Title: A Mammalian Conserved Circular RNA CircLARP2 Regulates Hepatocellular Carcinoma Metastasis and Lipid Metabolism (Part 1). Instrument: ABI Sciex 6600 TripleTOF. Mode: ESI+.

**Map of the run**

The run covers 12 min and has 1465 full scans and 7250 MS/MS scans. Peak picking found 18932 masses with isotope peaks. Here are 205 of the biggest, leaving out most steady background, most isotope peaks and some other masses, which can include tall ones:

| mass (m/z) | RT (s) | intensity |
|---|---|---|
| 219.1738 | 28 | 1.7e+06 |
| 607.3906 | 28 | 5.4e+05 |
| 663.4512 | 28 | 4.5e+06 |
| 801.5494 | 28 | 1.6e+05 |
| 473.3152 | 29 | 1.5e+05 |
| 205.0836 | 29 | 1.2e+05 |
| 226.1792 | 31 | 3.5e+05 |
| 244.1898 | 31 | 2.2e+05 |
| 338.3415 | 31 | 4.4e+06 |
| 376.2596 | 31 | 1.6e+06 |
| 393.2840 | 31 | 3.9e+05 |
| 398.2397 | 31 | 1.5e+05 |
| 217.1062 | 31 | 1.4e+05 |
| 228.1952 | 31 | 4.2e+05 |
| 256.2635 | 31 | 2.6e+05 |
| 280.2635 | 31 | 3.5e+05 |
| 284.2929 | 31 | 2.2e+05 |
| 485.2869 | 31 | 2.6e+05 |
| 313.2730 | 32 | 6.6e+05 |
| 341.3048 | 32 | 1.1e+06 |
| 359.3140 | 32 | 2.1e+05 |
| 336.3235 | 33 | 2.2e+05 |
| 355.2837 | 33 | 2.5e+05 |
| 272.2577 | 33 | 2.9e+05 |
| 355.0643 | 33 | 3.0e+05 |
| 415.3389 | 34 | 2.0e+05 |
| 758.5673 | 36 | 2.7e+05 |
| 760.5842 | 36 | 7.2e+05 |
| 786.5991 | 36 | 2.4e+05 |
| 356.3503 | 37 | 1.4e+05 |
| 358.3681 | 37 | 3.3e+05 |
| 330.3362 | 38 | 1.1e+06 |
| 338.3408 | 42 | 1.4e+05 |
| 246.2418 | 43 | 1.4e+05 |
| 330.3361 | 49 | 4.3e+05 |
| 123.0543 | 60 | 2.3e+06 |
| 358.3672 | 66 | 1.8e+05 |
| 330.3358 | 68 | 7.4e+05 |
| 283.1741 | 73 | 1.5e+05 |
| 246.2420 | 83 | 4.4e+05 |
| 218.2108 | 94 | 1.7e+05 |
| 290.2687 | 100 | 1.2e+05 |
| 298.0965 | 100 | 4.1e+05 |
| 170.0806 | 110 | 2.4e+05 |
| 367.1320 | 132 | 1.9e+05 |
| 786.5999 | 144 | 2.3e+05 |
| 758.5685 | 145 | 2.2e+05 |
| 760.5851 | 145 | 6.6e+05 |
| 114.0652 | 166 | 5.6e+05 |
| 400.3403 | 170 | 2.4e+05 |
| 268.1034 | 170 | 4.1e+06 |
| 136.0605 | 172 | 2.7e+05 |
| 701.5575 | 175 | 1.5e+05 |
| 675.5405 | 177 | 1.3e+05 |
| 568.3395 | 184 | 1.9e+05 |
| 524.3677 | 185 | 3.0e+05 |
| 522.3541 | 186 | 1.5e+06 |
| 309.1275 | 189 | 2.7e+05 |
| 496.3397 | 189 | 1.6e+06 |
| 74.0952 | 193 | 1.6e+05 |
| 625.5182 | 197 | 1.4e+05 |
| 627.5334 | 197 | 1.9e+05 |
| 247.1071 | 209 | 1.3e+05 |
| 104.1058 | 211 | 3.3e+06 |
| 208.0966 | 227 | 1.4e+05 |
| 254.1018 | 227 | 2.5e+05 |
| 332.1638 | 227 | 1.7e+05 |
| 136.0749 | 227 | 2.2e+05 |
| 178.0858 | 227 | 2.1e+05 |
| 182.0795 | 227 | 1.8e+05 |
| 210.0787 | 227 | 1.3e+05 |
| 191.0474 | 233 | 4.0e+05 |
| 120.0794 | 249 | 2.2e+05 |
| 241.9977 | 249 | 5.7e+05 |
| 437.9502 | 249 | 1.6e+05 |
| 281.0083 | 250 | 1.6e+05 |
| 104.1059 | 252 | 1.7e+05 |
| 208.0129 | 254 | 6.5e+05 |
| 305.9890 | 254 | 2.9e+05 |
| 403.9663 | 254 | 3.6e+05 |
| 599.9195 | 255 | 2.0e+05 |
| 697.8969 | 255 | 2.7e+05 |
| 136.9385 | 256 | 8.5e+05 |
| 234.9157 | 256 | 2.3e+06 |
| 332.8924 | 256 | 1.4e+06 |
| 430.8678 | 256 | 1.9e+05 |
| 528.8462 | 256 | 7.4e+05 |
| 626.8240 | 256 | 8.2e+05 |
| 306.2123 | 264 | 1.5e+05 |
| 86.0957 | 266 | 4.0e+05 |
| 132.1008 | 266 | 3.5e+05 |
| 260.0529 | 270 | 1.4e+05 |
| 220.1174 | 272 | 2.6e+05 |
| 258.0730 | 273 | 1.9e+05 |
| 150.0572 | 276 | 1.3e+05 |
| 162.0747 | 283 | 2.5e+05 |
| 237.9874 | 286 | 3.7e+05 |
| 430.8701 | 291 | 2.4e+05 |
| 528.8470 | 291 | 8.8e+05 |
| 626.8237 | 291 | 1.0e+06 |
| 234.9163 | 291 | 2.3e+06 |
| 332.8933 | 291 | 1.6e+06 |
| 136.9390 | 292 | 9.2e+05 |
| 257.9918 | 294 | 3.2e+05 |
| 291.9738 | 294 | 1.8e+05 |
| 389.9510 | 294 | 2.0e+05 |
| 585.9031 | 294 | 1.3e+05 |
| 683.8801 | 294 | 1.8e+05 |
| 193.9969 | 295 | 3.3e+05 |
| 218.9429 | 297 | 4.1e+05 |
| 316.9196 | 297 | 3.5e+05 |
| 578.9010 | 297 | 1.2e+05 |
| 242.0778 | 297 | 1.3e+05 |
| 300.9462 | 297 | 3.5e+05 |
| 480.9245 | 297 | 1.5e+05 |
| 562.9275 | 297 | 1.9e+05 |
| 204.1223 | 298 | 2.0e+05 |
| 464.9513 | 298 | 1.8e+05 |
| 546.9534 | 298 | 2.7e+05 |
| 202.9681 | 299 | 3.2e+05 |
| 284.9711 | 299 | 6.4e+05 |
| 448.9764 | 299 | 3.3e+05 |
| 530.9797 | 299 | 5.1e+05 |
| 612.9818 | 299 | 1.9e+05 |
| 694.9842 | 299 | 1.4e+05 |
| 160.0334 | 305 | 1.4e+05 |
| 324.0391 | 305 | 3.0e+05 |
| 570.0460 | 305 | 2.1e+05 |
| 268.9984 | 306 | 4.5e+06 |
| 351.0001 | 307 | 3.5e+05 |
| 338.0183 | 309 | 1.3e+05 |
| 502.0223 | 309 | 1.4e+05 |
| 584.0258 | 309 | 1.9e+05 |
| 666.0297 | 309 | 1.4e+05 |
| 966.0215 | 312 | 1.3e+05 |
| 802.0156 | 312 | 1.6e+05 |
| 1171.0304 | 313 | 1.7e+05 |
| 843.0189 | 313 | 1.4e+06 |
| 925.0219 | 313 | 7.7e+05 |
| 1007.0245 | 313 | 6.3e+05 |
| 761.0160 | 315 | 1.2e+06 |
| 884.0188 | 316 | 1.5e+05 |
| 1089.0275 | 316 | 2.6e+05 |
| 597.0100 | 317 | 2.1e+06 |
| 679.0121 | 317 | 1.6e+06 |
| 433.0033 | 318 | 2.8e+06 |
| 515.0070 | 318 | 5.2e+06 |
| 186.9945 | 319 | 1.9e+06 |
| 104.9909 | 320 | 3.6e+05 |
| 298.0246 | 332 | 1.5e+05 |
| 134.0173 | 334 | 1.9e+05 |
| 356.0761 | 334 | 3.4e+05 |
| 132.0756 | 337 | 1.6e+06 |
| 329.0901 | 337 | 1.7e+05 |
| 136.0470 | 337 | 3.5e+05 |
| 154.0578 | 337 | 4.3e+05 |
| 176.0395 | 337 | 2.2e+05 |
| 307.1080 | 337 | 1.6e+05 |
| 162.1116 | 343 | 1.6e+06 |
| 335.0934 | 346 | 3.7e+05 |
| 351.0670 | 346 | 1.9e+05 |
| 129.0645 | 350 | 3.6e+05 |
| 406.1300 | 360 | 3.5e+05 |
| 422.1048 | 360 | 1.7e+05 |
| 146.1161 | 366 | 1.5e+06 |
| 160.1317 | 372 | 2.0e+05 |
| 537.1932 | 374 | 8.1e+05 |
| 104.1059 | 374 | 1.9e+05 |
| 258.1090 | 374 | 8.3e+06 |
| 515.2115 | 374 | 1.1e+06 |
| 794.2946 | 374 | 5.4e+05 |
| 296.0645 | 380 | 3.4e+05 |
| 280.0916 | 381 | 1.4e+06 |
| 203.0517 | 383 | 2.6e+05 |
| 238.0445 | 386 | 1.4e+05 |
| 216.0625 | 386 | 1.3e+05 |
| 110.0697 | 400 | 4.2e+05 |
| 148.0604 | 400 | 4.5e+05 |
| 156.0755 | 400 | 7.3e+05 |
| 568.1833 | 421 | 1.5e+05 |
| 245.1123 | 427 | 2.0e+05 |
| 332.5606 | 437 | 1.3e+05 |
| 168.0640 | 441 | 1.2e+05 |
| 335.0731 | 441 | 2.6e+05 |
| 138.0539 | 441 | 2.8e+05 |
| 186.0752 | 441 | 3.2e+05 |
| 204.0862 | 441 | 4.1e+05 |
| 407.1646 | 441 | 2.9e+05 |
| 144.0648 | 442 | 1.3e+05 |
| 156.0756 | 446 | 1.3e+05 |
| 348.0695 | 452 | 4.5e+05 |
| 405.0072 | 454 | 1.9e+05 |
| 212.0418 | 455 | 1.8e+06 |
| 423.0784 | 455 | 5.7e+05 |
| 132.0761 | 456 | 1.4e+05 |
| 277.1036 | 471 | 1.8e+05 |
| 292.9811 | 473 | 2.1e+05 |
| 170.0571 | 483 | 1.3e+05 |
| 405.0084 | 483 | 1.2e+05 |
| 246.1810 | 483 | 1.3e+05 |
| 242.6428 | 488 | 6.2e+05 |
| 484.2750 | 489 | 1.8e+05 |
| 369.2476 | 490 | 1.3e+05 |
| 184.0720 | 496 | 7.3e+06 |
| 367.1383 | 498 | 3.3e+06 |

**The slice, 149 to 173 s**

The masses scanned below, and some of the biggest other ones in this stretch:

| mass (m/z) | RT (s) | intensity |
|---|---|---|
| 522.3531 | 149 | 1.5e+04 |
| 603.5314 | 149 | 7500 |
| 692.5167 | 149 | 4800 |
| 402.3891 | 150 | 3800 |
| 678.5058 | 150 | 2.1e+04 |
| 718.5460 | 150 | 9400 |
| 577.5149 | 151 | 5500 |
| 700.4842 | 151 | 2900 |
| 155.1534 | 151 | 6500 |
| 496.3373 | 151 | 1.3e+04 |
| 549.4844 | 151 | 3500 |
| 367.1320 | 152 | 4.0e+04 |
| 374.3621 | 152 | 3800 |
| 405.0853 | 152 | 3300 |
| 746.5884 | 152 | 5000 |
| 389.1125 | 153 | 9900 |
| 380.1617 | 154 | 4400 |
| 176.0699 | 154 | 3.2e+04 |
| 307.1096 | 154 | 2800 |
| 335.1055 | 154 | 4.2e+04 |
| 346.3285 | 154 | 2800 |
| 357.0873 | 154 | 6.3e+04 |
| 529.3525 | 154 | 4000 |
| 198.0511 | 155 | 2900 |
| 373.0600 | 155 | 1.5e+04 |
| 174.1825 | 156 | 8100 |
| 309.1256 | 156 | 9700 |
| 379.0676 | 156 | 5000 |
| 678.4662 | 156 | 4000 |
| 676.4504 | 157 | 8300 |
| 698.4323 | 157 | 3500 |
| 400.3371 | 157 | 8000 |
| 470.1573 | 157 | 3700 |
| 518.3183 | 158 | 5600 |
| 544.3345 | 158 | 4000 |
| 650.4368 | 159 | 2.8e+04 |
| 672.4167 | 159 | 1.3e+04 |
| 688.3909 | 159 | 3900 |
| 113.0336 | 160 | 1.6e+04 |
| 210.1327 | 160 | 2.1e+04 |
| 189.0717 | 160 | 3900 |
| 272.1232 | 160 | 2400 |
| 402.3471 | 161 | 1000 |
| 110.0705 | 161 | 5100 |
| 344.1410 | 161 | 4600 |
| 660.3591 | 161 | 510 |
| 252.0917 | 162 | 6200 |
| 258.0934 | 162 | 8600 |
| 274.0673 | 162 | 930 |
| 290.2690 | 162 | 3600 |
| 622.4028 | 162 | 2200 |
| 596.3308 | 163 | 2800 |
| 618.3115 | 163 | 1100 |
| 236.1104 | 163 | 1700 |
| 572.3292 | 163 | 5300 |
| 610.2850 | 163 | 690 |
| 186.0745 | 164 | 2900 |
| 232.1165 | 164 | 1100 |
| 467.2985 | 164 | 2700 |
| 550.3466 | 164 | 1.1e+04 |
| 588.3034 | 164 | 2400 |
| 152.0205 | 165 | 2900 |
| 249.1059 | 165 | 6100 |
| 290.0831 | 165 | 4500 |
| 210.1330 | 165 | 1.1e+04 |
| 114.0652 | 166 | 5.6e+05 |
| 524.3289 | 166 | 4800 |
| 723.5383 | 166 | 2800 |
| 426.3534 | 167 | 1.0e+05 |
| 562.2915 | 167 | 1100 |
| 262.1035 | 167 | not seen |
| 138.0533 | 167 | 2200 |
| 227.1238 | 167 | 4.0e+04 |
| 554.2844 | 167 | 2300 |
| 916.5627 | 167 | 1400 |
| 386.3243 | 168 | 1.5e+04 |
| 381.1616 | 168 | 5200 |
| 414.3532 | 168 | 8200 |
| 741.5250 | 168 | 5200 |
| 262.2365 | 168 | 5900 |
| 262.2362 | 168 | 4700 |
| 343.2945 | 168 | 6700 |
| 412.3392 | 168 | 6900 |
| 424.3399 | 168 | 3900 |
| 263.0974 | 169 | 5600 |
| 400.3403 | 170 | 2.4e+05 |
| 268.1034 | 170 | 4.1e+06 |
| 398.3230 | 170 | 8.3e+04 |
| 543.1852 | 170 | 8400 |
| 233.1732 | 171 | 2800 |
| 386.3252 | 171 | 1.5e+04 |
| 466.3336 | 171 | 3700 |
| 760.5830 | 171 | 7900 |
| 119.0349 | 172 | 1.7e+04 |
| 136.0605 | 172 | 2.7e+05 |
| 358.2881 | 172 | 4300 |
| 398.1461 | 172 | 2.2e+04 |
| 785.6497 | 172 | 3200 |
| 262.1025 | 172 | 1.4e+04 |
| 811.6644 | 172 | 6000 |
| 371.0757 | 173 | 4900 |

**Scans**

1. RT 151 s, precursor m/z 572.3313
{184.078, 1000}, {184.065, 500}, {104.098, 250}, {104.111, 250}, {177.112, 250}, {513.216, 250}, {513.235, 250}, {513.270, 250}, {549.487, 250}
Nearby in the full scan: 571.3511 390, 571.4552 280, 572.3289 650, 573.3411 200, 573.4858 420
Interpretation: Tentative composition C27H52NNaO8P+. This scan alone may not settle the call.

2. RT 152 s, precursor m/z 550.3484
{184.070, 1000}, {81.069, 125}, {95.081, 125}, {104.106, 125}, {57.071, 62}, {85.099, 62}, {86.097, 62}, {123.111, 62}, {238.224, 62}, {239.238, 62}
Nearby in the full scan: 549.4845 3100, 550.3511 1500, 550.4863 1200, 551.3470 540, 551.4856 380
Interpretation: Elutes with scan 1, and together they fit one molecule, C27H52NO8P, as [M+Na]+ there and [M+H]+ here. The ion is then C27H53NO8P+.

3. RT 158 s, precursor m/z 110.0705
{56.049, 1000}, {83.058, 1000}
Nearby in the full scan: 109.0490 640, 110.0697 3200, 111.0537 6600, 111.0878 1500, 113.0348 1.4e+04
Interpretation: Ion C5H8N3+, likely [M+H]+ of C5H7N3; structure open. This scan alone may not settle the call. (p = 0.84).
Peak formulas, by exact mass:
  56.049 = C3H6N+ loss of C2H2N2
Structure candidates for C5H7N3 [M+H]+, most likely first:
  3,4-diaminopyridine, N=c1cc[nH]cc1N, p=14%
  2,3-Diaminopyridine, Nc1cccnc1N, p=5%
  not listed, p=81%

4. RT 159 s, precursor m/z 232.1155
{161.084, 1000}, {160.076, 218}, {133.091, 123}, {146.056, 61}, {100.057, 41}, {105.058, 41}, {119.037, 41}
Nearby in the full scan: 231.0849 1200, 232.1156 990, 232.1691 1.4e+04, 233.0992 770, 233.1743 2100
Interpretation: The ion is C8H19NNaO5+. Another ion of the same compound would help confirm this. Some main peaks are unassigned, so the spectrum may be mixed. The spectrum may be mixed.

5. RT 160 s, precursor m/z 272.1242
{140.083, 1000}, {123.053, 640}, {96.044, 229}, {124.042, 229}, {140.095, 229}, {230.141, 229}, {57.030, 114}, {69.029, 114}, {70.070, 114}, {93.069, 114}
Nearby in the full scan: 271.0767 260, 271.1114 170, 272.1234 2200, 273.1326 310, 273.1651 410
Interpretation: Losses from the precursor: C5H8O4 to 140.083. No formula scored well. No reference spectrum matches.

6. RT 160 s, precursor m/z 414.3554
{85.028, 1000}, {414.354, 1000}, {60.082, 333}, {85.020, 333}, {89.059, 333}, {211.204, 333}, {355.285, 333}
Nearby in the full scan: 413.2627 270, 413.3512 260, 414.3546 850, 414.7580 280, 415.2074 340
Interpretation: The ion is C24H48NO4+. (p = 0.99). Class: Fatty Acyls.
Peak formulas, by exact mass:
  60.082 = C3H10N+
  85.028 = C4H5O2+
  211.204 = C14H27O+
  355.285 = C21H39O4+ loss of C3H9N
  414.354 = C24H48NO4+ (precursor)

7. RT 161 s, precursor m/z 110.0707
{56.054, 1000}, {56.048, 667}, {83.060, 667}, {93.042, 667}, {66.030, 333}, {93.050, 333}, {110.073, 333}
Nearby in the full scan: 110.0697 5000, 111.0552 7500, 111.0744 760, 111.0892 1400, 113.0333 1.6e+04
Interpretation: The ion is C5H8N3+. This scan alone may not settle the call. Some main peaks are unassigned, so the spectrum may be mixed.

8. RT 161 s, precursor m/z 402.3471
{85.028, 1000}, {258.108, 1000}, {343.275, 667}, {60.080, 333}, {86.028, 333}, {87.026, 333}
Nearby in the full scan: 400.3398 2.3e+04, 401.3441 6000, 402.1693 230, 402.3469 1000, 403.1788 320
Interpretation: Tentative composition C23H46NO4+. The selected precursor is its M+2 isotope peak.

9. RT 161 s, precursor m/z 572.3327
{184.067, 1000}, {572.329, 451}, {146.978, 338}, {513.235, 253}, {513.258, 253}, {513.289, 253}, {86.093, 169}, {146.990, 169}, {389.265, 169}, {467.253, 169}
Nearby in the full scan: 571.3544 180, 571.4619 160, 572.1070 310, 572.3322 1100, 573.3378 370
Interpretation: The ion is C27H52NNaO8P+. This scan alone may not settle the call.

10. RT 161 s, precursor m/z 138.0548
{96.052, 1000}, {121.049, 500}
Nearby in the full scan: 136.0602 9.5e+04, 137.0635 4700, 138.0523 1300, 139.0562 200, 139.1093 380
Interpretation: The ion is C7H8NO2+. This scan alone may not settle the call. Some main peaks are unassigned, so the spectrum may be mixed.

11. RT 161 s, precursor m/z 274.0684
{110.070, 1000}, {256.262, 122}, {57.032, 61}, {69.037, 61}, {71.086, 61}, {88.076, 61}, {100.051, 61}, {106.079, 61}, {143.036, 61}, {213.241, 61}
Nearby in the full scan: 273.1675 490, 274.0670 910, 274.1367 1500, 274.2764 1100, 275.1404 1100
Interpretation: Tentative composition C9H17KNO6+. Another ion of the same compound would help confirm this. Some main peaks are unassigned, so the spectrum may be mixed. The spectrum may be mixed.

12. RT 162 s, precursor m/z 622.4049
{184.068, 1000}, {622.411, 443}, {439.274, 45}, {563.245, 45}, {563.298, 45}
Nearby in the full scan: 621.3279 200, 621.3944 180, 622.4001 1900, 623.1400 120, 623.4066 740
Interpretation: Tentative composition C31H61NO9P+. This scan alone may not settle the call. Some main peaks are unassigned, so the spectrum may be mixed.

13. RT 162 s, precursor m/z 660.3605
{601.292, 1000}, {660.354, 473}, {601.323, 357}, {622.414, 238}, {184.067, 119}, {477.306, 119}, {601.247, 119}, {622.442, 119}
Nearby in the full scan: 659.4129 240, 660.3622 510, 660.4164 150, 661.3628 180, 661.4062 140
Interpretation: Likely the lipid PC 23:1;O (C31H60NO9P, [M+K]+). Another ion of the same compound would help confirm this. (p = 0.73).
Peak formulas, by exact mass:
  601.292 = C28H51KO9P+ loss of C3H9N
  601.323 = C29H55KO8P+ loss of C2H5NO

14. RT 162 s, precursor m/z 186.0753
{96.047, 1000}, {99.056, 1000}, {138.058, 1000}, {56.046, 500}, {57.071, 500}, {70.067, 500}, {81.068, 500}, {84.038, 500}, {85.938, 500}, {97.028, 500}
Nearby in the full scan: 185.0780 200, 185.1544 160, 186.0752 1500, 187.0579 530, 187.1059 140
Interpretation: The ion is C8H12NO4+. This scan alone may not settle the call. Some main peaks are unassigned, so the spectrum may be mixed.

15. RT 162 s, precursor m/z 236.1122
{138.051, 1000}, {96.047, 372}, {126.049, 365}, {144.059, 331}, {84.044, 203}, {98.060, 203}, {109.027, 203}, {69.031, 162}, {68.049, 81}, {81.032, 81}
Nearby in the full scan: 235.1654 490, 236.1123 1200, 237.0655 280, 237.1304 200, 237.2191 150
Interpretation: Elutes with scan 11, and together they fit one molecule, C9H17NO6, as [M+K]+ there and [M+H]+ here. So this ion is probably C9H18NO6+.
Peak formulas, by exact mass:
  68.049 = C4H6N+ loss of C5H12O6
  84.044 = C4H6NO+ loss of C5H12O5
  98.060 = C5H8NO+ loss of C4H10O5
  109.027 = C6H5O2+
Structure candidates for C9H17NO6 [M+H]+, most likely first:
  Methyl 2-acetamido-2-deoxy-glucopyranoside, COC1OC(CO)C(O)C(O)C1NC(C)=O, p=15%
  COC1C(O)C(CO)OC(O)C1NC(C)=O, p=8%
  COC1C(CO)OC(O)C(NC(C)=O)C1O, p=3%
  not listed, p=74%

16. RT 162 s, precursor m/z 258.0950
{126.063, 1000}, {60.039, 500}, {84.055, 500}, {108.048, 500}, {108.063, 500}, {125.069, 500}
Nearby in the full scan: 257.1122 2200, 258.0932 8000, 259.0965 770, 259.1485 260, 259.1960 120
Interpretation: Elutes with scan 15, and the two masses fit one molecule, C9H17NO6, as [M+H]+ there and [M+Na]+ here. The ion is then C9H17NNaO6+.

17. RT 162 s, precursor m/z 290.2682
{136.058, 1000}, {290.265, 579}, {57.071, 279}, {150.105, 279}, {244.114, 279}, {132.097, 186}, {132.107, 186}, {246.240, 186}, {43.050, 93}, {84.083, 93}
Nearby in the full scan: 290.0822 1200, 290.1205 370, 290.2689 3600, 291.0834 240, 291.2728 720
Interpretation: Small ions: 57.071 C4H9+. No formula scored well. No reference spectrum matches.

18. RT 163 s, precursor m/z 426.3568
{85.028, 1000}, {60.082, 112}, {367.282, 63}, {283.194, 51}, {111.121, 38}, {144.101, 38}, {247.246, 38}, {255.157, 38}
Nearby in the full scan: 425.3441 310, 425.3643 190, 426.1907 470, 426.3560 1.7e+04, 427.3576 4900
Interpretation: Level 3: CAR 18:1 | C25H47NO4 | [M+H]+.
Peak formulas, by exact mass:
  60.082 = C3H10N+
  85.028 = C4H5O2+
  367.282 = C22H39O4+ loss of C3H9N

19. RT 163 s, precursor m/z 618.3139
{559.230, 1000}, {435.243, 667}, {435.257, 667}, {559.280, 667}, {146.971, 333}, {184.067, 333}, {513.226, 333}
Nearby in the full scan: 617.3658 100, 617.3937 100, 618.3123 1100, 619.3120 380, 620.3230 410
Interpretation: Tentative composition C28H54KNO9P+. Another ion of the same compound would help confirm this. (p = 0.54).
Peak formulas, by exact mass:
  435.243 = C23H41KO3P+ loss of C5H13NO6
  559.280 = C26H49KO8P+ loss of C2H5NO

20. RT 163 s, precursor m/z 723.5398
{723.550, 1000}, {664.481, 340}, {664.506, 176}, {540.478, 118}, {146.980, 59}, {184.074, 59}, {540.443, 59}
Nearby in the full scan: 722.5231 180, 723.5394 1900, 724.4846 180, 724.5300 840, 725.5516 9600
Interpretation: Likely the lipid SM 34:2;O2 (C39H77N2O6P, [M+Na]+). This scan alone may not settle the call. (p = 0.80)

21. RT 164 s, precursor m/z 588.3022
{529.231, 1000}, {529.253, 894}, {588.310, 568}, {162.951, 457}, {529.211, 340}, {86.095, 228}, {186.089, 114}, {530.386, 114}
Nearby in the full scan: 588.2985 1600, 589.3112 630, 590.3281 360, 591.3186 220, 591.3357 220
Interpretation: This mass peaks at the same time as that of scan 1, and together they fit one molecule, C27H52NO8P, as [M+Na]+ there and [M+K]+ here. The ion is then C27H52KNO8P+.
Peak formulas, by exact mass:
  529.231 = C24H43KO8P+ loss of C3H9N
  588.310 = C27H52KNO8P+ (precursor)

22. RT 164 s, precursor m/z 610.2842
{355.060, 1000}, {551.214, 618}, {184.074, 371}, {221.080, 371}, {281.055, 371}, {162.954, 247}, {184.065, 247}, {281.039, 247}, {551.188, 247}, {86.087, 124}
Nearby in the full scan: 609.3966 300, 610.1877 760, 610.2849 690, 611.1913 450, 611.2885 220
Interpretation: Tentative composition C27H51KNNaO8P+. Another ion of the same compound would help confirm this. (p = 0.71) The spectrum may be mixed.
Peak formulas, by exact mass:
  221.080 = C12H13O4+
  551.214 = C24H42KNaO8P+ loss of C3H9N

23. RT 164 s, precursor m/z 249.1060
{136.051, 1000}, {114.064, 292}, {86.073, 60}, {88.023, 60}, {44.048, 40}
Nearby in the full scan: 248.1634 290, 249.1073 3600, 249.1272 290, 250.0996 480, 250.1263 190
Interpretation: The ion is C8H14N6NaO2+. Another ion of the same compound would help confirm this. (p = 0.94).
Peak formulas, by exact mass:
  136.051 = C6H6N3O+ loss of C2H8N3NaO

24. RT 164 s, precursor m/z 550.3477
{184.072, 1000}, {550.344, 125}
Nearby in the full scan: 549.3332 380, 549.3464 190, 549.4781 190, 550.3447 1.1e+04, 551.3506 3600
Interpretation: This mass peaks at the same time as that of scan 1, and the two masses fit one molecule, C27H52NO8P, as [M+Na]+ there and [M+H]+ here. The ion is then C27H53NO8P+.
Peak formulas, by exact mass:
  184.072 = C5H15NO4P+
  550.344 = C27H53NO8P+ (precursor)
Structure candidates for C27H53NO8P [M+H]+, most likely first:
  CCCCCCCCC=CCCCCCCCC(=O)OC(COC=O)COP(=O)(O)OCC[N+](C)(C)C, p=6%
  CCCCCCCCC=CCCCCCCCC(=O)OCC(COP(=O)(O)OCC[N+](C)(C)C)OC=O, p=6%
  not listed, p=88%

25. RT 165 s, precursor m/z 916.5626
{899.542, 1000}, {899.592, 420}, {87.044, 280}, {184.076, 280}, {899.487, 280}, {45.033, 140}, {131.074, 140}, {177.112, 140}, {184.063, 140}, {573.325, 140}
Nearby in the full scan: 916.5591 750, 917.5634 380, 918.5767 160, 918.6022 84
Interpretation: Losses from the precursor: NH3 to 899.542. Small ions: 87.044 C4H7O2+, 45.033 C2H5O+. No formula scored well. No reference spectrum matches.

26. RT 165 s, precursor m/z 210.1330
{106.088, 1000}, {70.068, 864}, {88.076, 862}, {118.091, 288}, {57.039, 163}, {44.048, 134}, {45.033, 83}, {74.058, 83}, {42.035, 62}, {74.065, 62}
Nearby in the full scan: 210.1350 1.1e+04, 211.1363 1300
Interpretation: The ion is C8H20NO5+. Some main peaks are unassigned, so the spectrum may be mixed.

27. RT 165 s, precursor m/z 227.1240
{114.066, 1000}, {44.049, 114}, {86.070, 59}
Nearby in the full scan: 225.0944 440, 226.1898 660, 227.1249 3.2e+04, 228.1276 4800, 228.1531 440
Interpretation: The ion is C8H15N6O2+. (p = 0.96).
Peak formulas, by exact mass:
  44.049 = C2H6N+ loss of C6H9N5O2
  86.070 = C3H8N3+ loss of C5H7N3O2
  114.066 = C4H8N3O+ loss of C4H7N3O

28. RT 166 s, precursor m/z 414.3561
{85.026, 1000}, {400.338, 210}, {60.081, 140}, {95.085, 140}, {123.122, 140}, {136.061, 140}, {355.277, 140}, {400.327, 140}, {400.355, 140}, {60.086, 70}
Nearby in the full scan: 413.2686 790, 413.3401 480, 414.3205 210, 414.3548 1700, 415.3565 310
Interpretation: The ion is C24H48NO4+. This scan alone may not settle the call. Some main peaks are unassigned, so the spectrum may be mixed.

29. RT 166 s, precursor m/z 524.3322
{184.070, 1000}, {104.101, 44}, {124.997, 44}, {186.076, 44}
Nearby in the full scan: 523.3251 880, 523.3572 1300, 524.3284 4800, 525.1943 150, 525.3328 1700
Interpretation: The ion is C25H51NO8P+. This scan alone may not settle the call.

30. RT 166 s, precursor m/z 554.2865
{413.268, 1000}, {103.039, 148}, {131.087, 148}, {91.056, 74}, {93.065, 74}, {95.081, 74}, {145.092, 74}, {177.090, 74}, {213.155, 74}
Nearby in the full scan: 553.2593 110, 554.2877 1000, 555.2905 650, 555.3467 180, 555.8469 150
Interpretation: Losses from the precursor: C2H8NO4P to 413.268. Small ions: 103.039 C4H7O3+. No formula scored well. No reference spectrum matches.

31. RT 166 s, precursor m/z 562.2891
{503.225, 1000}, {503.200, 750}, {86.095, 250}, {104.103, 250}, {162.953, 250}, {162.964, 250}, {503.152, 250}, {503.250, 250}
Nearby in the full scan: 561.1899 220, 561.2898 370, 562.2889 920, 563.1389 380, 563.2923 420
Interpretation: The ion is C25H50KNO8P+. Another ion of the same compound would help confirm this.

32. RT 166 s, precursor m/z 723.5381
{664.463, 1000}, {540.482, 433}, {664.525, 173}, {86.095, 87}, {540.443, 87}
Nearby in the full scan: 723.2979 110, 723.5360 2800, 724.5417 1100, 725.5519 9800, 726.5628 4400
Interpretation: Likely the lipid SM 34:2;O2 (C39H77N2O6P, [M+Na]+). (p = 0.80).
Peak formulas, by exact mass:
  664.463 = C36H68NNaO6P+ loss of C3H9N

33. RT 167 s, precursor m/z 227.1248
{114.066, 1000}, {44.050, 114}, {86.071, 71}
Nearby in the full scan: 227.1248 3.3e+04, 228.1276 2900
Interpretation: The ion is C8H15N6O2+. (p = 0.96).
Peak formulas, by exact mass:
  44.050 = C2H6N+ loss of C6H9N5O2
  86.071 = C3H8N3+ loss of C5H7N3O2
  114.066 = C4H8N3O+ loss of C4H7N3O

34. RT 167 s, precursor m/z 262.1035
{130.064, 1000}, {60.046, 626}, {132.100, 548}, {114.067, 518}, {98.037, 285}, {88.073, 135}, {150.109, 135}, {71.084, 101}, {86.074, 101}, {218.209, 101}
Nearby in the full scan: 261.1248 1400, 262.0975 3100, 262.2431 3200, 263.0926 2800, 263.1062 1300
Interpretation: The ion is C9H16N3O6+. This scan alone may not settle the call.

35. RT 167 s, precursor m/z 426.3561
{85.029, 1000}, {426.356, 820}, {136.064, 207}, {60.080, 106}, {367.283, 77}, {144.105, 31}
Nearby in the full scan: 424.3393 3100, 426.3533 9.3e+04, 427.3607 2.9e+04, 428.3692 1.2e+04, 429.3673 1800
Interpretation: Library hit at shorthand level: CAR 18:1 | C25H47NO4 | [M+H]+. The chain is known only by its carbons and double bonds. Class: acylcarnitine.
Peak formulas, by exact mass:
  60.080 = C3H10N+
  85.029 = C4H5O2+
  367.283 = C22H39O4+ loss of C3H9N
  426.356 = C25H48NO4+ (precursor)

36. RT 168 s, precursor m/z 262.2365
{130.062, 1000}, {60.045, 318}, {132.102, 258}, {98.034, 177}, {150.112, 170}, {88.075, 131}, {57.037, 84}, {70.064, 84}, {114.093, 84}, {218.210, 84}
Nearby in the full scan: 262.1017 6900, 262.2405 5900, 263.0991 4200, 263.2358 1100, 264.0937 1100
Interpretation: Small ions: 150.112 C6H16NO3+, 88.075 C4H10NO+, 60.045 C2H6NO+. Candidate ion formulas, none certain: C14H32NO3+, score 0.41. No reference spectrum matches.

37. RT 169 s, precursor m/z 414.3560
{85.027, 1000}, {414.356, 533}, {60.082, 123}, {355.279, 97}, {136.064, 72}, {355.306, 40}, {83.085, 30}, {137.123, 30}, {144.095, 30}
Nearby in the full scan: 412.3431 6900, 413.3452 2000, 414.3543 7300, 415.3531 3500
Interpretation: The ion is C24H48NO4+. (p = 1.00). Class: Fatty Acyls.
Peak formulas, by exact mass:
  60.082 = C3H10N+
  85.027 = C4H5O2+
  414.356 = C24H48NO4+ (precursor)

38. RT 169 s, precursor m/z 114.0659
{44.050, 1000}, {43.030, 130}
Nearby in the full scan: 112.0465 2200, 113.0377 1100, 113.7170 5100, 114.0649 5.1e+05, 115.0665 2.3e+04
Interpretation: The ion is C4H8N3O+. May be an in-source fragment. (p = 1.00).
Peak formulas, by exact mass:
  44.050 = C2H6N+ loss of C2H2N2O

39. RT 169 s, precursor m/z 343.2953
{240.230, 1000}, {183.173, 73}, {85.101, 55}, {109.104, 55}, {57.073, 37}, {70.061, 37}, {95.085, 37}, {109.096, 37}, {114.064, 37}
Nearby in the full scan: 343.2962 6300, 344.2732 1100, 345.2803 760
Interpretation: The ion is C19H39N2O3+. (p = 1.00). Class: Carboxylic acids and derivatives.
Peak formulas, by exact mass:
  85.101 = C6H13+
  183.173 = C12H23O+ loss of C7H16N2O2
  240.230 = C15H30NO+ loss of C4H9NO2

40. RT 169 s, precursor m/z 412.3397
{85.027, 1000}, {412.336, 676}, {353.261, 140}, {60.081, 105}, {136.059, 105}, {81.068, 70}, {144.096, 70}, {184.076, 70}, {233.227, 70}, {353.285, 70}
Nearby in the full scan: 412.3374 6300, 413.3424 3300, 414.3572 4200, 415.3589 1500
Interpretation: Candidate ion formulas, none certain: C24H46NO4+, score 0.57. Under C24H46NO4+: peaks explained: 233.227 C17H29+, 136.059 C4H10NO4+, 85.027 C4H5O2+, 60.081 C3H10N+. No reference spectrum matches.

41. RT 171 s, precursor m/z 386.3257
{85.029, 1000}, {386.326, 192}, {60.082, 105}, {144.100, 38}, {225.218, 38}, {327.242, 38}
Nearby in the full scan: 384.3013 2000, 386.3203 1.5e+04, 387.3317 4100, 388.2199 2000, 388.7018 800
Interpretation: Tentative composition C22H44NO4+. This scan alone may not settle the call. (p = 0.88).
Peak formulas, by exact mass:
  60.082 = C3H10N+
  85.029 = C4H5O2+
  386.326 = C22H44NO4+ (precursor)

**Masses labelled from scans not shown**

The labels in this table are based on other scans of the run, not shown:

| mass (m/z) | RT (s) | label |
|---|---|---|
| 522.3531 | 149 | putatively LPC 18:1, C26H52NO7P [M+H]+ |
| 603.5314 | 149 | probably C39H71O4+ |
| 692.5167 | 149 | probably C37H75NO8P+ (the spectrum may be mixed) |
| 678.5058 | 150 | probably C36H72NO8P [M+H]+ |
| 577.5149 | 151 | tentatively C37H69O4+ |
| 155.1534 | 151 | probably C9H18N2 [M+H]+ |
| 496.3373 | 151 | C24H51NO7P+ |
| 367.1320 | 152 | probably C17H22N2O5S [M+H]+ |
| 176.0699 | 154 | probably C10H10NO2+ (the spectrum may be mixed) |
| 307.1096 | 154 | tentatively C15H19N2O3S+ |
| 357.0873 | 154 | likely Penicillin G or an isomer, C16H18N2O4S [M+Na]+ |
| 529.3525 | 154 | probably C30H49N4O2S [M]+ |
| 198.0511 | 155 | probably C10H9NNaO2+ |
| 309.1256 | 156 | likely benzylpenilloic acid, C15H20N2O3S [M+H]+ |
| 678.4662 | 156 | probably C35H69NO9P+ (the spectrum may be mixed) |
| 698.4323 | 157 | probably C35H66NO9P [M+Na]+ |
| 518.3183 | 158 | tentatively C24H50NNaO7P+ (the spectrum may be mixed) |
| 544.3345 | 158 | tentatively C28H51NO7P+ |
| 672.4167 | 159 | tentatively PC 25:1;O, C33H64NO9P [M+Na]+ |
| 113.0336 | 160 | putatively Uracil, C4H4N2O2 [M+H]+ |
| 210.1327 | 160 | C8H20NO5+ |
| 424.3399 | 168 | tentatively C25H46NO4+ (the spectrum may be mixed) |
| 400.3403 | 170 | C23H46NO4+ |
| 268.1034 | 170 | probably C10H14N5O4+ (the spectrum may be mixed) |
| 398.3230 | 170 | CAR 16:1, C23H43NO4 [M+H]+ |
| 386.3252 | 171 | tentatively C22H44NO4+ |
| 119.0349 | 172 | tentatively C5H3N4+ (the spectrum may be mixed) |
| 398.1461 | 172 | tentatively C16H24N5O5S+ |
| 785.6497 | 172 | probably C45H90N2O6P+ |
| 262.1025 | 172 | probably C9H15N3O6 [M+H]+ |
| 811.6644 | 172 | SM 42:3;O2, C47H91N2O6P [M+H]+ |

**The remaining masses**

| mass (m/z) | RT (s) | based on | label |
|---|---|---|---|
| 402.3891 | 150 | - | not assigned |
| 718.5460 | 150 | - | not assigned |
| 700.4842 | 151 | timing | probably [M+Na]+ of the molecule that gives 678.5058 (C36H72NO8P) |
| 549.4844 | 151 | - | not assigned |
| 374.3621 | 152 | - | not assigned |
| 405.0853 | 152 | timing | probably [M+K]+ of the molecule that gives 367.1320 (C17H22N2O5S) |
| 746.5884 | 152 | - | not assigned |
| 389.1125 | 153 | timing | probably [M+Na]+ of the molecule that gives 367.1320 (C17H22N2O5S) |
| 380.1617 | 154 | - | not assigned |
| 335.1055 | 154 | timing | probably [M+H]+ of the molecule that gives 357.0873 (likely Penicillin G or an isomer) |
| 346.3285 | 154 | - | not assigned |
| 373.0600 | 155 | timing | probably [M+K]+ of the molecule that gives 357.0873 (likely Penicillin G or an isomer) |
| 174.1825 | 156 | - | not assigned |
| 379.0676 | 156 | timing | probably [M+2Na-H]+ of the molecule that gives 357.0873 (likely Penicillin G or an isomer) |
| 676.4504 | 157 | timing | probably [M+H]+ of the molecule that gives 698.4323 (C35H66NO9P) |
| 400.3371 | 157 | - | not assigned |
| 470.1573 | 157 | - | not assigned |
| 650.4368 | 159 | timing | probably [M+H]+ of the molecule that gives 672.4167 (tentatively PC 25:1;O) |
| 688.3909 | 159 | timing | probably [M+K]+ of the molecule that gives 672.4167 (tentatively PC 25:1;O) |
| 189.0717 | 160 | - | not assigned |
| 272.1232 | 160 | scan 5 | not assigned |
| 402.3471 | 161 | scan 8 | perhaps an isotope peak of C23H46NO4+ |
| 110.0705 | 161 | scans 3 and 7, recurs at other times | probably C5H7N3 [M+H]+ (perhaps background, or a peak's tail) |
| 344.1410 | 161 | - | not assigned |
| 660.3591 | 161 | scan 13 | likely PC 23:1;O, C31H60NO9P [M+K]+ |
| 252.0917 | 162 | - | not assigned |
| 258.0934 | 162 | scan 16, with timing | probably [M+Na]+ of the molecule that gives 236.1104 (C9H17NO6) |
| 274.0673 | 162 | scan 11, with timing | probably [M+K]+ of the molecule that gives 236.1104 (C9H17NO6) |
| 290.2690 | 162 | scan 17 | not assigned |
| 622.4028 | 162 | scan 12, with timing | probably [M+H]+ of the molecule that gives 660.3591 (likely PC 23:1;O) |
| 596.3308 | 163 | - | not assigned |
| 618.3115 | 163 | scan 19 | tentatively C28H54KNO9P+ |
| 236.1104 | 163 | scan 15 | probably C9H17NO6 [M+H]+ |
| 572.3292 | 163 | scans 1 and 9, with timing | probably [M+Na]+ of the molecule that gives 550.3466 (tentatively C27H52NO8P) |
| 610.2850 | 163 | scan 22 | tentatively C27H51KNNaO8P+ (the spectrum may be mixed) |
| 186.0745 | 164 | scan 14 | probably C8H12NO4+ (the spectrum may be mixed) |
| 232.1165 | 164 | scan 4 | probably C8H19NNaO5+ (the spectrum may be mixed) |
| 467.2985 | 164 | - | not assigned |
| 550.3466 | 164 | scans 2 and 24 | tentatively C27H53NO8P+, which with 572.3292 and 588.3034 fits [M+H]+ of C27H52NO8P |
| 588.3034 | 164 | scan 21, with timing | probably [M+K]+ of the molecule that gives 550.3466 (tentatively C27H52NO8P) |
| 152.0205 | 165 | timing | probably [M+K]+ of the molecule that gives 114.0652 (C4H7N3O) |
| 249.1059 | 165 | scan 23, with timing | probably [2M+Na]+ of the molecule that gives 114.0652 (C4H7N3O) |
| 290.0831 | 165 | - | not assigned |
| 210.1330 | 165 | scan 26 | probably C8H20NO5+ (the spectrum may be mixed) |
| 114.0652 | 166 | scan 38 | C4H8N3O+, which with 152.0205, 227.1238 and 249.1059 fits [M+H]+ of C4H7N3O |
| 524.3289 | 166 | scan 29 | probably C25H51NO8P+ |
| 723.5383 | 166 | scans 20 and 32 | likely SM 34:2;O2, C39H77N2O6P [M+Na]+ |
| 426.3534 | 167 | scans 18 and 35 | CAR 18:1, C25H47NO4 [M+H]+ |
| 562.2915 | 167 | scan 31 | probably C25H50KNO8P+ |
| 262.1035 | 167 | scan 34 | probably C9H16N3O6+ (not in the survey scan, so doubtful) |
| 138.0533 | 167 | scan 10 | probably C7H8NO2+ (the spectrum may be mixed) |
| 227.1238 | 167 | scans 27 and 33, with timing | probably [2M+H]+ of the molecule that gives 114.0652 (C4H7N3O) |
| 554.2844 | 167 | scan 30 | not assigned |
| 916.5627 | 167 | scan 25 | not assigned |
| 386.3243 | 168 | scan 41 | tentatively C22H44NO4+ |
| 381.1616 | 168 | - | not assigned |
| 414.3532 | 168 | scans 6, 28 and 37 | C24H48NO4+ |
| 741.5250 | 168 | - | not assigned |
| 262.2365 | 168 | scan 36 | not assigned |
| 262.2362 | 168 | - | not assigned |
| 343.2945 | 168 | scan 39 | C19H39N2O3+ |
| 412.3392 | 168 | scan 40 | not assigned |
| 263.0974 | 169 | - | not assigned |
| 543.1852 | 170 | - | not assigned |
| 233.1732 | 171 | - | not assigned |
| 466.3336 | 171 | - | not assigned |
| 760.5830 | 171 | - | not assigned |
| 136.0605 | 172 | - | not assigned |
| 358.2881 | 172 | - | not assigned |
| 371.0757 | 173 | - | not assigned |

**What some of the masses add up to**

- At 150 s, 2 masses probably come from one molecule, C36H72NO8P: 678.5058 [M+H]+ and 700.4842 [M+Na]+.
- At 152 s, 3 masses probably come from one molecule, C17H22N2O5S: 367.1320 [M+H]+, 389.1125 [M+Na]+ and 405.0853 [M+K]+.
- At 154 s, 4 masses probably come from one molecule, likely Penicillin G or an isomer (C16H18N2O4S): 357.0873 [M+Na]+, 335.1055 [M+H]+, 373.0600 [M+K]+ and 379.0676 [M+2Na-H]+.
- At 157 s, 2 masses probably come from one molecule, C35H66NO9P: 698.4323 [M+Na]+ and 676.4504 [M+H]+.
- At 159 s, 3 masses probably come from one molecule, tentatively PC 25:1;O (C33H64NO9P): 672.4167 [M+Na]+, 650.4368 [M+H]+ and 688.3909 [M+K]+.
- At 161 s, 2 masses probably come from one molecule, likely PC 23:1;O (C31H60NO9P): 660.3591 [M+K]+ and 622.4028 [M+H]+.
- At 163 s, 3 masses probably come from one molecule, C9H17NO6: 236.1104 [M+H]+, 258.0934 [M+Na]+ and 274.0673 [M+K]+.
- At 164 s, 3 masses probably come from one molecule, C27H52NO8P: 550.3466 [M+H]+, 572.3292 [M+Na]+ and 588.3034 [M+K]+.
- At 166 s, 4 masses probably come from one molecule, C4H7N3O: 114.0652 [M+H]+, 152.0205 [M+K]+, 227.1238 [2M+H]+ and 249.1059 [2M+Na]+.